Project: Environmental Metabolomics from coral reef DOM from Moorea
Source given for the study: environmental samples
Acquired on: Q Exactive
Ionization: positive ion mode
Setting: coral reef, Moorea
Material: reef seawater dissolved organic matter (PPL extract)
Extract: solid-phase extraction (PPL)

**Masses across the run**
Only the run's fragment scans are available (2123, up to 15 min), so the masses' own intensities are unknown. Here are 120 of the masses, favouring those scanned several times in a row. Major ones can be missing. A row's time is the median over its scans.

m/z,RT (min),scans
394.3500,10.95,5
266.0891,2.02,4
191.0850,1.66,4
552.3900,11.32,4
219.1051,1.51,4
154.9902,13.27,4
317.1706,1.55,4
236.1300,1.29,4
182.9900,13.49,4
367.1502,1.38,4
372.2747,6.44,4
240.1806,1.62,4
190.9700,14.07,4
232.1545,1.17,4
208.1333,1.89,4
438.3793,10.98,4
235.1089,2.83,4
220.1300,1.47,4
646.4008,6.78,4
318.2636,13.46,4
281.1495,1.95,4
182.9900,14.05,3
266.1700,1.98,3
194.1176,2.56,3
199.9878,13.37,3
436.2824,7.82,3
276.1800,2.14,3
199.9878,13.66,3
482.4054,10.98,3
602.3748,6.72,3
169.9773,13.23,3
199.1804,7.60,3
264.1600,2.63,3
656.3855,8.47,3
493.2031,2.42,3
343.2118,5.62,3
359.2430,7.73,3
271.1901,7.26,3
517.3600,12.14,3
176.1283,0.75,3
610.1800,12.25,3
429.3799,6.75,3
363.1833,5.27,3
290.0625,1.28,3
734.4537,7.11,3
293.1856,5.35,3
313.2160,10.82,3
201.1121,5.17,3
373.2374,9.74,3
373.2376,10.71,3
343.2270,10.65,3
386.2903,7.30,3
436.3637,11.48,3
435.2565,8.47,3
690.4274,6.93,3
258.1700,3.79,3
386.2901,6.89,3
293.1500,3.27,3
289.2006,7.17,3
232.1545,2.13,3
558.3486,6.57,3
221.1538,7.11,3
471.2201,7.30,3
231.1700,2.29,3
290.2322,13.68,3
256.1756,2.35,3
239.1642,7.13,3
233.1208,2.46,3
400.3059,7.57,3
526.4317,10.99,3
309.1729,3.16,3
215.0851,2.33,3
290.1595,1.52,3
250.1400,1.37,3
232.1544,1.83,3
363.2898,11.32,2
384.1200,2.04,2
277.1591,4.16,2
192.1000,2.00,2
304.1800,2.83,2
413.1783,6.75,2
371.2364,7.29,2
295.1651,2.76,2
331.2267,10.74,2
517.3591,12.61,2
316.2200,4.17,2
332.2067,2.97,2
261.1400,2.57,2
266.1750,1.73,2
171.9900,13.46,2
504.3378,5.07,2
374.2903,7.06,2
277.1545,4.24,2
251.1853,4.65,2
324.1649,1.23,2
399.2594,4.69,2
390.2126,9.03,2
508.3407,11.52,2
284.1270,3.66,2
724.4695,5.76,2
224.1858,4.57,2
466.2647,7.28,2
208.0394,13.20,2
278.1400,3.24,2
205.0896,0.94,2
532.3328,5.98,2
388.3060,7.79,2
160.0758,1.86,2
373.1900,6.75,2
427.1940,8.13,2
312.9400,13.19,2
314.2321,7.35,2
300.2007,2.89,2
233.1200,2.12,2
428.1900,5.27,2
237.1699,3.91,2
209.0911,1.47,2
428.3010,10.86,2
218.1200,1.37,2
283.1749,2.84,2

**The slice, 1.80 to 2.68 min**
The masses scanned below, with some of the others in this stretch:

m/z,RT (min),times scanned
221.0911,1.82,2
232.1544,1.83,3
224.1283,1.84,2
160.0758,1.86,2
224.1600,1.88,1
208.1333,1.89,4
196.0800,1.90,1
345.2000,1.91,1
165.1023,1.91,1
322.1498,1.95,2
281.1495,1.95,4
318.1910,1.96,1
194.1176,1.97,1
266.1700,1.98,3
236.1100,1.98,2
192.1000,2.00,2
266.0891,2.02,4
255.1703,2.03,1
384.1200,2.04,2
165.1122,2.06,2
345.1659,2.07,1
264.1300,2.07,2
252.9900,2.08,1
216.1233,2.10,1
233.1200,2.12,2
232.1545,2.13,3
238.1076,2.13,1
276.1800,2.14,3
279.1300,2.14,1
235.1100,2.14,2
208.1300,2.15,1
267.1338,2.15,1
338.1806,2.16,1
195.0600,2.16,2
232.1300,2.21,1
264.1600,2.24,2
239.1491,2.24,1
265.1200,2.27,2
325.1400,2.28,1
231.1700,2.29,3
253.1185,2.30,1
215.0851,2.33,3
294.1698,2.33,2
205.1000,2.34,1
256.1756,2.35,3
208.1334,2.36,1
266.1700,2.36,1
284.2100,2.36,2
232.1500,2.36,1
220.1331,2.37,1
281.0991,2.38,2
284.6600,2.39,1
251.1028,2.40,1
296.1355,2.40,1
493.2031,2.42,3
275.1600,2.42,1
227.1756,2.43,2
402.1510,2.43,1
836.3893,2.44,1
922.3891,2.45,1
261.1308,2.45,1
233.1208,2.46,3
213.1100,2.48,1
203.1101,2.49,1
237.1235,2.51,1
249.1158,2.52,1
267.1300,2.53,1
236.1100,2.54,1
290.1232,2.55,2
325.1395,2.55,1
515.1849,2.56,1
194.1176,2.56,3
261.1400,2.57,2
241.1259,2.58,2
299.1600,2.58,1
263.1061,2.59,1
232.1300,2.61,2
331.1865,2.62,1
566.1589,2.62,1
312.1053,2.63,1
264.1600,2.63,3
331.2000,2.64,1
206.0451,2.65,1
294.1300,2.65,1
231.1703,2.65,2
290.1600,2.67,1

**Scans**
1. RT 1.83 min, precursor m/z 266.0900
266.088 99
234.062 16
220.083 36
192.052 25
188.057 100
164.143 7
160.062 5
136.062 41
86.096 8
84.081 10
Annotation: By mass alone: 136.062 C5H6N5+, 86.096 C5H12N+, 84.081 C5H10N+. Formula: undetermined. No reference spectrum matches.

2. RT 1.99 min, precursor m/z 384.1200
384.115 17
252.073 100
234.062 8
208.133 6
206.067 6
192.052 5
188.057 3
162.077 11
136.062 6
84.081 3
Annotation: By mass alone: 162.077 C7H8N5+, 136.062 C5H6N5+. Formula: undetermined. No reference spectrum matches.

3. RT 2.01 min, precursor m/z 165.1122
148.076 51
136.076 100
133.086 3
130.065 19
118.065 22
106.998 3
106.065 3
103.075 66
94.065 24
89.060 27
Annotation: Ion formula C7H17O4+; adduct and structure open. Much of the strong signal is not assigned to this ion.

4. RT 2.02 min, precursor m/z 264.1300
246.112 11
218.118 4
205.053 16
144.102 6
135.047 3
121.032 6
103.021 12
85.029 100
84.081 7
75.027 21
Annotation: By mass alone: 144.102 C7H14NO2+, 85.029 C4H5O2+, 84.081 C5H10N+. Formula: undetermined. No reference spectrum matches.

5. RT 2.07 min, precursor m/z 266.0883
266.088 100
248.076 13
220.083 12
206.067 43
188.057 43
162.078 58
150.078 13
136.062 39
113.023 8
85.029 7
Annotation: Ion C10H12N5O4+, likely [M+H]+ of C10H11N5O4; structure open.
Fragment ions: 85.029 C4H5O2+ | 113.023 C5H5O3+ | 136.062 C5H6N5+ | 150.078 C6H8N5+ | 162.078 C7H8N5+ | 188.057 C8H6N5O+ | 206.067 C8H8N5O2+ | 220.083 C9H10N5O2+ | 266.088 precursor

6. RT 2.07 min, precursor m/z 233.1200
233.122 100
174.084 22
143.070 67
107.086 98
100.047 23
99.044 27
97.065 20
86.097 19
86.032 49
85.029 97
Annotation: By mass alone: 143.070 C7H11O3+, 99.044 C5H7O2+, 97.065 C6H9O+, 85.029 C4H5O2+. Formula: undetermined. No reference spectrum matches.

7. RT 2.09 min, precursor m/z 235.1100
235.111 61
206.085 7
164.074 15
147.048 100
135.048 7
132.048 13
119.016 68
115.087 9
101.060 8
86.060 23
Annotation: Ion C9H19N2O3S+, likely [M+H]+ of C9H18N2O3S; structure open.
Fragment ions: 86.060 C4H8NO+ | 101.060 C5H9O2+ | 115.087 C5H11N2O+ | 119.016 C4H7O2S+ | 132.048 C5H10NOS+ | 135.048 C5H11O2S+ | 147.048 C6H11O2S+ | 164.074 C6H14NO2S+ | 206.085 C8H16NO3S+ | 235.111 precursor

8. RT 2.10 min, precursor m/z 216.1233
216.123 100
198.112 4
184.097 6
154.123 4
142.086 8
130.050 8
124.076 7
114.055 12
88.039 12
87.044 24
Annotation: Ion C10H18NO4+, likely [M+H]+ of C10H17NO4; structure open.
Fragment ions: 87.044 C4H7O2+ | 88.039 C3H6NO2+ | 114.055 C5H8NO2+ | 124.076 C7H10NO+ | 130.050 C5H8NO3+ | 142.086 C7H12NO2+ | 154.123 C9H16NO+ | 184.097 C9H14NO3+ | 198.112 C10H16NO3+ | 216.123 precursor

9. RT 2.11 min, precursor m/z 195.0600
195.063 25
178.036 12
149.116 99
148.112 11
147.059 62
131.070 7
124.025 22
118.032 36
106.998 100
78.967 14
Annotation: Formula: undetermined. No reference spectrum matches.

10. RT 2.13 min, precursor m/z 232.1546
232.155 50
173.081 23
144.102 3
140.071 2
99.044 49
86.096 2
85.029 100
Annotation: Level 3: CAR 4:0 | C11H21NO4 | [M+H]+.
Fragment ions: 85.029 C4H5O2+ | 99.044 C5H7O2+ | 173.081 C8H13O4+ | 232.155 precursor

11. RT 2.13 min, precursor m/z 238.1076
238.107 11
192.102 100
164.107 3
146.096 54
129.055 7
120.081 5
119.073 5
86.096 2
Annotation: Ion C12H16NO4+, likely [M+H]+ of C12H15NO4; structure open.
Fragment ions: 120.081 C8H10N+ | 129.055 C6H9O3+ | 146.096 C10H12N+ | 192.102 C11H14NO2+ | 238.107 precursor

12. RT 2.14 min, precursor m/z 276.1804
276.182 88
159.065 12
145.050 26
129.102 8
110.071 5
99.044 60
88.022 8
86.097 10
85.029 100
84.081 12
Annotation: [M+H]+ of CAR 6:0;O, C13H25NO5 (rule-based lipid annotation).
Fragment ions: 84.081 C5H10N+ | 85.029 C4H5O2+ | 86.097 C5H12N+ | 99.044 C5H7O2+ | 145.050 C6H9O4+ | 159.065 C7H11O4+ | 276.182 precursor

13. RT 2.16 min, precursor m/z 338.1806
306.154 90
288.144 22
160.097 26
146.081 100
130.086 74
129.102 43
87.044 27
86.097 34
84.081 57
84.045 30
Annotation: Ion C14H28NO8+, likely [M+H]+ of C14H27NO8; structure open.
Fragment ions: 84.045 C4H6NO+ | 84.081 C5H10N+ | 86.097 C5H12N+ | 87.044 C4H7O2+ | 130.086 C6H12NO2+ | 146.081 C6H12NO3+ | 160.097 C7H14NO3+ | 288.144 C13H22NO6+ | 306.154 C13H24NO7+

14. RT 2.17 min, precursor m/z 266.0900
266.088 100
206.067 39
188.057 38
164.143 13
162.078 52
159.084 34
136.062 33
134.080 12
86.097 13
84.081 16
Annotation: By mass alone: 162.078 C7H8N5+, 136.062 C5H6N5+, 86.097 C5H12N+, 84.081 C5H10N+. Formula: undetermined. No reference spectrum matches.

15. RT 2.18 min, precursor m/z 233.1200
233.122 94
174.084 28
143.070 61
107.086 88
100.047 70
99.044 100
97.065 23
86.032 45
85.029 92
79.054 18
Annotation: By mass alone: 143.070 C7H11O3+, 99.044 C5H7O2+, 97.065 C6H9O+, 85.029 C4H5O2+. Formula: undetermined. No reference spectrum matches.

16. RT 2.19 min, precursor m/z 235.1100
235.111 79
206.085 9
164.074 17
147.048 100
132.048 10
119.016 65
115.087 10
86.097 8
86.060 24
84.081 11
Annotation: Ion C9H19N2O3S+, likely [M+H]+ of C9H18N2O3S; structure open.
Fragment ions: 84.081 C5H10N+ | 86.060 C4H8NO+ | 86.097 C5H12N+ | 115.087 C5H11N2O+ | 119.016 C4H7O2S+ | 132.048 C5H10NOS+ | 147.048 C6H11O2S+ | 164.074 C6H14NO2S+ | 206.085 C8H16NO3S+ | 235.111 precursor

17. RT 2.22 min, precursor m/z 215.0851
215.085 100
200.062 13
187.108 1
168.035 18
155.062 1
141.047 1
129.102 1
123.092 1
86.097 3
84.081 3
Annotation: Ranked ion formulas (unconfirmed): C9H15N2O2S+ 0.70. Top candidate: [M+H]+ of C9H14N2O2S. If C9H15N2O2S+: assigned ions: 129.102 C6H13N2O+, 123.092 C7H11N2+, 86.097 C5H12N+, 84.081 C5H10N+. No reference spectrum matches.

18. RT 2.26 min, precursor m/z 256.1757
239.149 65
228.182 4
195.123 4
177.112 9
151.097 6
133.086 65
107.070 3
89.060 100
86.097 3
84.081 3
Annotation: [M+NH4]+ of C10H22O6: pentaethylene glycol, OCCOCCOCCOCCOCCO.
Candidates for C10H22O6 [M+NH4]+, with the chance of each: pentaethylene glycol, OCCOCCOCCOCCOCCO 91% | something else 9%
Fragment ions: 89.060 C4H9O2+ | 133.086 C6H13O3+ | 151.097 C6H15O4+ | 177.112 C8H17O4+ | 195.123 C8H19O5+ | 239.149 C10H23O6+

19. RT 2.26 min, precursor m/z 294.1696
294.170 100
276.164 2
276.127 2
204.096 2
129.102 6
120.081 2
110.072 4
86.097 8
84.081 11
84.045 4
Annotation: Ion formula C16H24NO4+; adduct and structure open.
Fragment ions: 84.045 C4H6NO+ | 84.081 C5H10N+ | 86.097 C5H12N+ | 120.081 C8H10N+ | 294.170 precursor

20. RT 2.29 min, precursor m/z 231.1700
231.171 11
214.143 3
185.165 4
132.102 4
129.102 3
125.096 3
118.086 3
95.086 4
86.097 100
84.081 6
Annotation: [M+H]+ of C11H22N2O3; a weak lead is H-Ile-Val-OH, CCC(C)C(N)C(=O)NC(C(=O)O)C(C)C or something close to it. Class: Carboxylic acids and derivatives.
Candidates for C11H22N2O3 [M+H]+, with the chance of each: H-Ile-Val-OH, CCC(C)C(N)C(=O)NC(C(=O)O)C(C)C 50% | Leucylvaline, CC(C)CC(N)C(=O)NC(C(=O)O)C(C)C 6% | something else 44%
Fragment ions: 84.081 C5H10N+ | 86.097 C5H12N+ | 185.165 C10H21N2O+ | 231.171 precursor

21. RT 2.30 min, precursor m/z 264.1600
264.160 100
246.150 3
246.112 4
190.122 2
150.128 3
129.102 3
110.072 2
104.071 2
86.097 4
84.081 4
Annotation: Ion formula probably C15H22NO3+.
Fragment ions: 84.081 C5H10N+ | 86.097 C5H12N+ | 104.071 C4H10NO2+ | 150.128 C10H16N+ | 190.122 C12H16NO+ | 246.150 C15H20NO2+ | 264.160 precursor

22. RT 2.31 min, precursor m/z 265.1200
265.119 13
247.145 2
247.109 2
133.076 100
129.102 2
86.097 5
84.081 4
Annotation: By mass alone: 133.076 C8H9N2+, 86.097 C5H12N+. Ranked ion formulas (unconfirmed): C14H13N6+ 0.15. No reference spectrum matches.

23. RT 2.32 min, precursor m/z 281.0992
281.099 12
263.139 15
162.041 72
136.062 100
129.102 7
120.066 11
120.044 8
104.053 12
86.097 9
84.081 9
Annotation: [M+H]+ of C10H12N6O4; best candidate, uncertain: 3-hydroxy-2-(7H-purin-6-ylcarbamoylamino)butanoic acid, CC(O)C(NC(=O)Nc1ncnc2nc[nH]c12)C(=O)O.
Candidates for C10H12N6O4 [M+H]+, with the chance of each: 3-hydroxy-2-(7H-purin-6-ylcarbamoylamino)butanoic acid, CC(O)C(NC(=O)Nc1ncnc2nc[nH]c12)C(=O)O 62% | something else 38%
Fragment ions: 84.081 C5H10N+ | 120.044 C7H6NO+ | 120.066 C4H10NO3+ | 136.062 C5H6N5+ | 162.041 C6H4N5O+ | 281.099 precursor

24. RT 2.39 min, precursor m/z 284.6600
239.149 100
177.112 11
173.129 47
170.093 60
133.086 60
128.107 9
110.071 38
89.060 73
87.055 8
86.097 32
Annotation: Formula: undetermined. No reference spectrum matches.

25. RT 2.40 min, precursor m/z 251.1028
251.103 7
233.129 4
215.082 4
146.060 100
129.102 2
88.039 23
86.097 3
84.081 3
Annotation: Ion C12H15N2O4+, likely [M+H]+ of C12H14N2O4; structure open.
Candidates for C12H14N2O4 [M+H]+, with the chance of each: COC(=O)C(N)CC1(O)C(=O)Nc2ccccc21 (in silico) 10% | something else 90%
Fragment ions: 88.039 C3H6NO2+ | 146.060 C9H8NO+ | 251.103 precursor

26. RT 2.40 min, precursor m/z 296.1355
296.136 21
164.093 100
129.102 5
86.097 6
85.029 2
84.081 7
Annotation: [M+H]+ of C12H17N5O4; best candidate, uncertain: N6,N6-Dimethyladenosine, CN(C)c1ncnc2c1ncn2C1OC(CO)C(O)C1O. Class: Purine nucleosides.
Candidates for C12H17N5O4 [M+H]+, with the chance of each: N6,N6-Dimethyladenosine, CN(C)c1ncnc2c1ncn2C1OC(CO)C(O)C1O 57% | something else 43%
Fragment ions: 84.081 C5H10N+ | 86.097 C5H12N+ | 129.102 C6H13N2O+ | 164.093 C7H10N5+ | 296.136 precursor

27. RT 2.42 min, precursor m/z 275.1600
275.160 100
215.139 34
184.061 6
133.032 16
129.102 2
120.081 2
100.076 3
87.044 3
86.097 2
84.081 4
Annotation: Ion formula probably C12H23N2O5+. Another ion of the same compound would help confirm this.
Fragment ions: 84.081 C5H10N+ | 86.097 C5H12N+ | 87.044 C4H7O2+ | 100.076 C5H10NO+ | 120.081 C8H10N+ | 129.102 C6H13N2O+ | 215.139 C10H19N2O3+ | 275.160 precursor

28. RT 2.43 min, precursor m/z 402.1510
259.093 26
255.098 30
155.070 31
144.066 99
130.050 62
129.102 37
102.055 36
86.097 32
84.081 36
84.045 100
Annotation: Ion formula C16H24N3O9+; adduct and structure open. This scan alone may not settle the call.
Fragment ions: 84.045 C4H6NO+ | 84.081 C5H10N+ | 86.097 C5H12N+ | 102.055 C4H8NO2+ | 129.102 C6H13N2O+ | 130.050 C5H8NO3+ | 144.066 C6H10NO3+ | 155.070 C8H11O3+ | 255.098 C11H15N2O5+ | 259.093 C10H15N2O6+

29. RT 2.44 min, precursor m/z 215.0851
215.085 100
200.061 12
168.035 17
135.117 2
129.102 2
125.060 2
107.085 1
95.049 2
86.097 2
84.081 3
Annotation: By mass alone: 135.117 C10H15+, 129.102 C6H13N2O+, 125.060 C7H9O2+, 107.085 C8H11+, 95.049 C6H7O+, 86.097 C5H12N+, 84.081 C5H10N+. Ranked ion formulas (unconfirmed): C9H15N2O2S+ 0.22. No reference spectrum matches.

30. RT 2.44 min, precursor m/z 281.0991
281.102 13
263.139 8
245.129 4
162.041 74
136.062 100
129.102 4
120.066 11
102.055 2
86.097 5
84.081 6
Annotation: [M+H]+ of C10H12N6O4; best candidate, uncertain: 3-hydroxy-2-(7H-purin-6-ylcarbamoylamino)butanoic acid, CC(O)C(NC(=O)Nc1ncnc2nc[nH]c12)C(=O)O.
Candidates for C10H12N6O4 [M+H]+, with the chance of each: 3-hydroxy-2-(7H-purin-6-ylcarbamoylamino)butanoic acid, CC(O)C(NC(=O)Nc1ncnc2nc[nH]c12)C(=O)O 65% | something else 35%
Fragment ions: 84.081 C5H10N+ | 120.066 C4H10NO3+ | 136.062 C5H6N5+ | 162.041 C6H4N5O+ | 281.102 precursor

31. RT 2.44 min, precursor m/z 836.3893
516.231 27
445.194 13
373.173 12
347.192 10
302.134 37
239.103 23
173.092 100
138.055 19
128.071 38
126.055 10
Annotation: Ion C34H58N7O17+, likely [M+H]+ of C34H57N7O17; structure open.
Fragment ions: 126.055 C6H8NO2+ | 128.071 C6H10NO2+ | 138.055 C7H8NO2+ | 173.092 C7H13N2O3+ | 239.103 C11H15N2O4+ | 302.134 C12H20N3O6+ | 347.192 C14H27N4O6+ | 445.194 C18H29N4O9+

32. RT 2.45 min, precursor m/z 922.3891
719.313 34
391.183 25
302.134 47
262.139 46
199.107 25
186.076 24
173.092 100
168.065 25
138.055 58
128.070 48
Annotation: C37H59N7O20, [M+H]+: (NAG)(anNAM)-AemA or an isomer (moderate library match). O=C(CCC(NC(=O)C(C)NC(=O)C(C)OC1C(NC(C)=O)C2OCC(O2)C1OC1OC(CO)C(O)C(O)C1NC(C)=O)C(=O)O)NC(CCCC(N)C(=O)O)C(=O)NC(C)C(=O)O.
Fragment ions: 128.070 C6H10NO2+ | 138.055 C7H8NO2+ | 168.065 C8H10NO3+ | 173.092 C7H13N2O3+ | 186.076 C8H12NO4+ | 199.107 C9H15N2O3+ | 262.139 C10H20N3O5+ | 302.134 C12H20N3O6+

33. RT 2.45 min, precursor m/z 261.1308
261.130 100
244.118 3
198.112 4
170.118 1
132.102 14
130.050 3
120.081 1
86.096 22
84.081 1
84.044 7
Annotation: By mass alone: 132.102 C6H14NO2+, 86.096 C5H12N+, 84.044 C4H6NO+. Formula: undetermined. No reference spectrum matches.

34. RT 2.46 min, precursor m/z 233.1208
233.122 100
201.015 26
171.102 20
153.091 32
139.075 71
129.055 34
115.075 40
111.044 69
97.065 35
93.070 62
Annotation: By mass alone: 171.102 C9H15O3+, 129.055 C6H9O3+, 115.075 C6H11O2+, 97.065 C6H9O+. Formula: undetermined. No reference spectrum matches.

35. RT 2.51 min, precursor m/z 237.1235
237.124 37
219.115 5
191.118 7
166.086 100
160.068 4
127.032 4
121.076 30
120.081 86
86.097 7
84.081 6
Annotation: Ion C12H17N2O3+, likely [M+H]+ of C12H16N2O3; structure open.
Candidates for C12H16N2O3 [M+H]+, with the chance of each: Ala-phe, CC(N)C(=O)NC(Cc1ccccc1)C(=O)O 29% | something else 71%
Fragment ions: 84.081 C5H10N+ | 86.097 C5H12N+ | 120.081 C8H10N+ | 121.076 C7H9N2+ | 166.086 C9H12NO2+ | 191.118 C11H15N2O+ | 237.124 precursor

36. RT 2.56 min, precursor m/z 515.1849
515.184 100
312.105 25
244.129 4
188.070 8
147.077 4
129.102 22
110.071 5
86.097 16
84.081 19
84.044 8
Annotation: Ion C20H32N2NaO12+, likely [M+Na]+ of C20H32N2O12; structure open. Another ion of the same compound would help confirm this.
Fragment ions: 84.044 C4H6NO+ | 84.081 C5H10N+ | 86.097 C5H12N+ | 129.102 C6H13N2O+ | 147.077 C5H11N2O3+ | 188.070 C11H10NO2+ | 312.105 C12H19NNaO7+ | 515.184 precursor

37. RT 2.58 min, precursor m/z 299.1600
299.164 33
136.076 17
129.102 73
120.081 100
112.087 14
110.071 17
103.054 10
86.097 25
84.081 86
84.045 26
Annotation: Ion formula probably C14H23N2O5+.
Fragment ions: 84.045 C4H6NO+ | 84.081 C5H10N+ | 86.097 C5H12N+ | 103.054 C8H7+ | 120.081 C8H10N+ | 129.102 C6H13N2O+ | 136.076 C8H10NO+

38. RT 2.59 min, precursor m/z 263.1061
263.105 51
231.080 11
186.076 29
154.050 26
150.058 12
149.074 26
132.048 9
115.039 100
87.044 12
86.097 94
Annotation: Ion C10H19N2O4S+, likely [M+H]+ of C10H18N2O4S; structure open.
Fragment ions: 86.097 C5H12N+ | 87.044 C4H7O2+ | 115.039 C5H7O3+ | 132.048 C5H10NOS+ | 149.074 C5H13N2OS+ | 150.058 C5H12NO2S+ | 154.050 C7H8NO3+ | 186.076 C8H12NO4+ | 231.080 C9H15N2O3S+ | 263.105 precursor

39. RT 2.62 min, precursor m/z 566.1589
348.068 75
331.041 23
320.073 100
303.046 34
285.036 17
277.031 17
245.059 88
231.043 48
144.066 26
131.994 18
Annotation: By mass alone: 144.066 C6H10NO3+. Ranked ion formulas (unconfirmed): C28H28N3O8S+ 0.09. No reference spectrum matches.

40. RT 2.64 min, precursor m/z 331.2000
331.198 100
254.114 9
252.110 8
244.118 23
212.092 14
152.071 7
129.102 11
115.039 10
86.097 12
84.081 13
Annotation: By mass alone: 152.071 C8H10NO2+, 129.102 C6H13N2O+, 115.039 C5H7O3+, 86.097 C5H12N+, 84.081 C5H10N+. Formula: undetermined. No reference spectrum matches.

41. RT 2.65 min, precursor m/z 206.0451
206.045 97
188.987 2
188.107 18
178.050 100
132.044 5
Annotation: [M+H]+ of C10H7NO4; best candidate, uncertain: xanthurenic acid, O=C(O)c1cc(O)c2cccc(O)c2n1. Class: Quinolines and derivatives.
Candidates for C10H7NO4 [M+H]+, with the chance of each: xanthurenic acid, O=C(O)c1cc(O)c2cccc(O)c2n1 58% | 6-hydroxykynurenic acid, O=C(O)c1cc(=O)c2cc(O)ccc2[nH]1 5% | something else 37%
Fragment ions: 132.044 C8H6NO+ | 178.050 C9H8NO3+ | 206.045 precursor

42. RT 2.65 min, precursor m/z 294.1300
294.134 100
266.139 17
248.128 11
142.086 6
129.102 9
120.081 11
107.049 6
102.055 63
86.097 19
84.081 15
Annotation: Ranked ion formulas (unconfirmed): C10H20N3O7+ 0.64. Top candidate: [M+H]+ of C10H19N3O7. If C10H20N3O7+: fragment formulas: 142.086 C7H12NO2+, 129.102 C6H13N2O+, 120.081 C8H10N+, 107.049 C7H7O+, 102.055 C4H8NO2+, 86.097 C5H12N+, 84.081 C5H10N+. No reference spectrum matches.

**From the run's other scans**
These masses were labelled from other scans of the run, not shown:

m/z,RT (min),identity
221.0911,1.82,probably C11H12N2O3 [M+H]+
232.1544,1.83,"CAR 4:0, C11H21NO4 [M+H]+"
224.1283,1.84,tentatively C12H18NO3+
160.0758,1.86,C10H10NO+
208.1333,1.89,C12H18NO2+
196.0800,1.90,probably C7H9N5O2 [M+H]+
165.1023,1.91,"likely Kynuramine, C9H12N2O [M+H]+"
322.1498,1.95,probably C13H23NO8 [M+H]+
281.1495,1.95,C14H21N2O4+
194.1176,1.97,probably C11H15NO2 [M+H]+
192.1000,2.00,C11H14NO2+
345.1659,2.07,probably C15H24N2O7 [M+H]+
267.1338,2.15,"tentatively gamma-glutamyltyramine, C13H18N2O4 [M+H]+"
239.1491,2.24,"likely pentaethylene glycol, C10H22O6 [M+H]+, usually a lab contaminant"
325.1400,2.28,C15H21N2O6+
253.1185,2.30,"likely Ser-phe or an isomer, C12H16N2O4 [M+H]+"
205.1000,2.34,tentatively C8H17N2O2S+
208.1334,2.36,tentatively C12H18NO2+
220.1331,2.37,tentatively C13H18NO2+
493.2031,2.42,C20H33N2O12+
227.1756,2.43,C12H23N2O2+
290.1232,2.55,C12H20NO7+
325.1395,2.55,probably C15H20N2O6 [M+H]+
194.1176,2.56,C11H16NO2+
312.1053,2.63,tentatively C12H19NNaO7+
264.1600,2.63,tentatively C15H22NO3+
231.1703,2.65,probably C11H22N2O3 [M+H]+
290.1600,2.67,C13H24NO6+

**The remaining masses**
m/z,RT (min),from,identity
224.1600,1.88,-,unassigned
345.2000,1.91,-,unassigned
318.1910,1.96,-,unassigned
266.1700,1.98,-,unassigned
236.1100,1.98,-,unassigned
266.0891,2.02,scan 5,probably C10H11N5O4 [M+H]+
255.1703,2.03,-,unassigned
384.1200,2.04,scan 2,unassigned
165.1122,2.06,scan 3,probably C7H17O4+ (the spectrum may be mixed)
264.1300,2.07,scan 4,unassigned
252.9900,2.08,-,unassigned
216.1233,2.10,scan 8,probably C10H17NO4 [M+H]+
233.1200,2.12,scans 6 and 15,unassigned
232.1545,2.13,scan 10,"CAR 4:0, C11H21NO4 [M+H]+"
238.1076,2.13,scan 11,probably C12H15NO4 [M+H]+
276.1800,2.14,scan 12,"CAR 6:0;O, C13H25NO5 [M+H]+"
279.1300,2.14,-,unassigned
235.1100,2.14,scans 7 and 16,probably C9H18N2O3S [M+H]+
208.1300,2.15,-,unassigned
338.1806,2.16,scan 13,probably C14H27NO8 [M+H]+
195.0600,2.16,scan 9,unassigned
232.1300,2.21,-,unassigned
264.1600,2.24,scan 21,tentatively C15H22NO3+
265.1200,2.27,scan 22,unassigned
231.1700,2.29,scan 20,"tentatively H-Ile-Val-OH or an isomer, C11H22N2O3 [M+H]+"
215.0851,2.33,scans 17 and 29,unassigned
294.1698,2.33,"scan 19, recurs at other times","C16H24NO4+ (perhaps background, or a peak's tail)"
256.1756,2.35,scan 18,"pentaethylene glycol, C10H22O6 [M+NH4]+, usually a lab contaminant"
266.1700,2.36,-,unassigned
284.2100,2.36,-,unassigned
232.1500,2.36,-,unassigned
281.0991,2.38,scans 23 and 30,"tentatively 3-hydroxy-2-(7H-purin-6-ylcarbamoylamino)butanoic acid, C10H12N6O4 [M+H]+"
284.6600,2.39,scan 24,unassigned
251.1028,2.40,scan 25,probably C12H14N2O4 [M+H]+
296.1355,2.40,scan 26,"tentatively N6,N6-Dimethyladenosine, C12H17N5O4 [M+H]+"
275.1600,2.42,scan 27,tentatively C12H23N2O5+
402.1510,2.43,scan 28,probably C16H24N3O9+
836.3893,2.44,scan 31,probably C34H57N7O17 [M+H]+
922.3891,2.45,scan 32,"tentatively (NAG)(anNAM)-AemA or an isomer, C37H59N7O20 [M+H]+"
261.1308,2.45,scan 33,unassigned
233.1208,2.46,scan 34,unassigned
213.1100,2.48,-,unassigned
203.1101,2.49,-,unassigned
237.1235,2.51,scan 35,probably C12H16N2O3 [M+H]+
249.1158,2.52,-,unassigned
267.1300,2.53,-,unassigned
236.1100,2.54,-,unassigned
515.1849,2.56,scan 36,probably C20H32N2O12 [M+Na]+
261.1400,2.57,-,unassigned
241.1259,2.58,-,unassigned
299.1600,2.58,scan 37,tentatively C14H23N2O5+
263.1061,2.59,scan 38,probably C10H18N2O4S [M+H]+
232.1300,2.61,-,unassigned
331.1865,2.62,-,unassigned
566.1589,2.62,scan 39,unassigned
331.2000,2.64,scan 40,unassigned
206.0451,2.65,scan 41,"tentatively xanthurenic acid, C10H7NO4 [M+H]+"
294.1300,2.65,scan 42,unassigned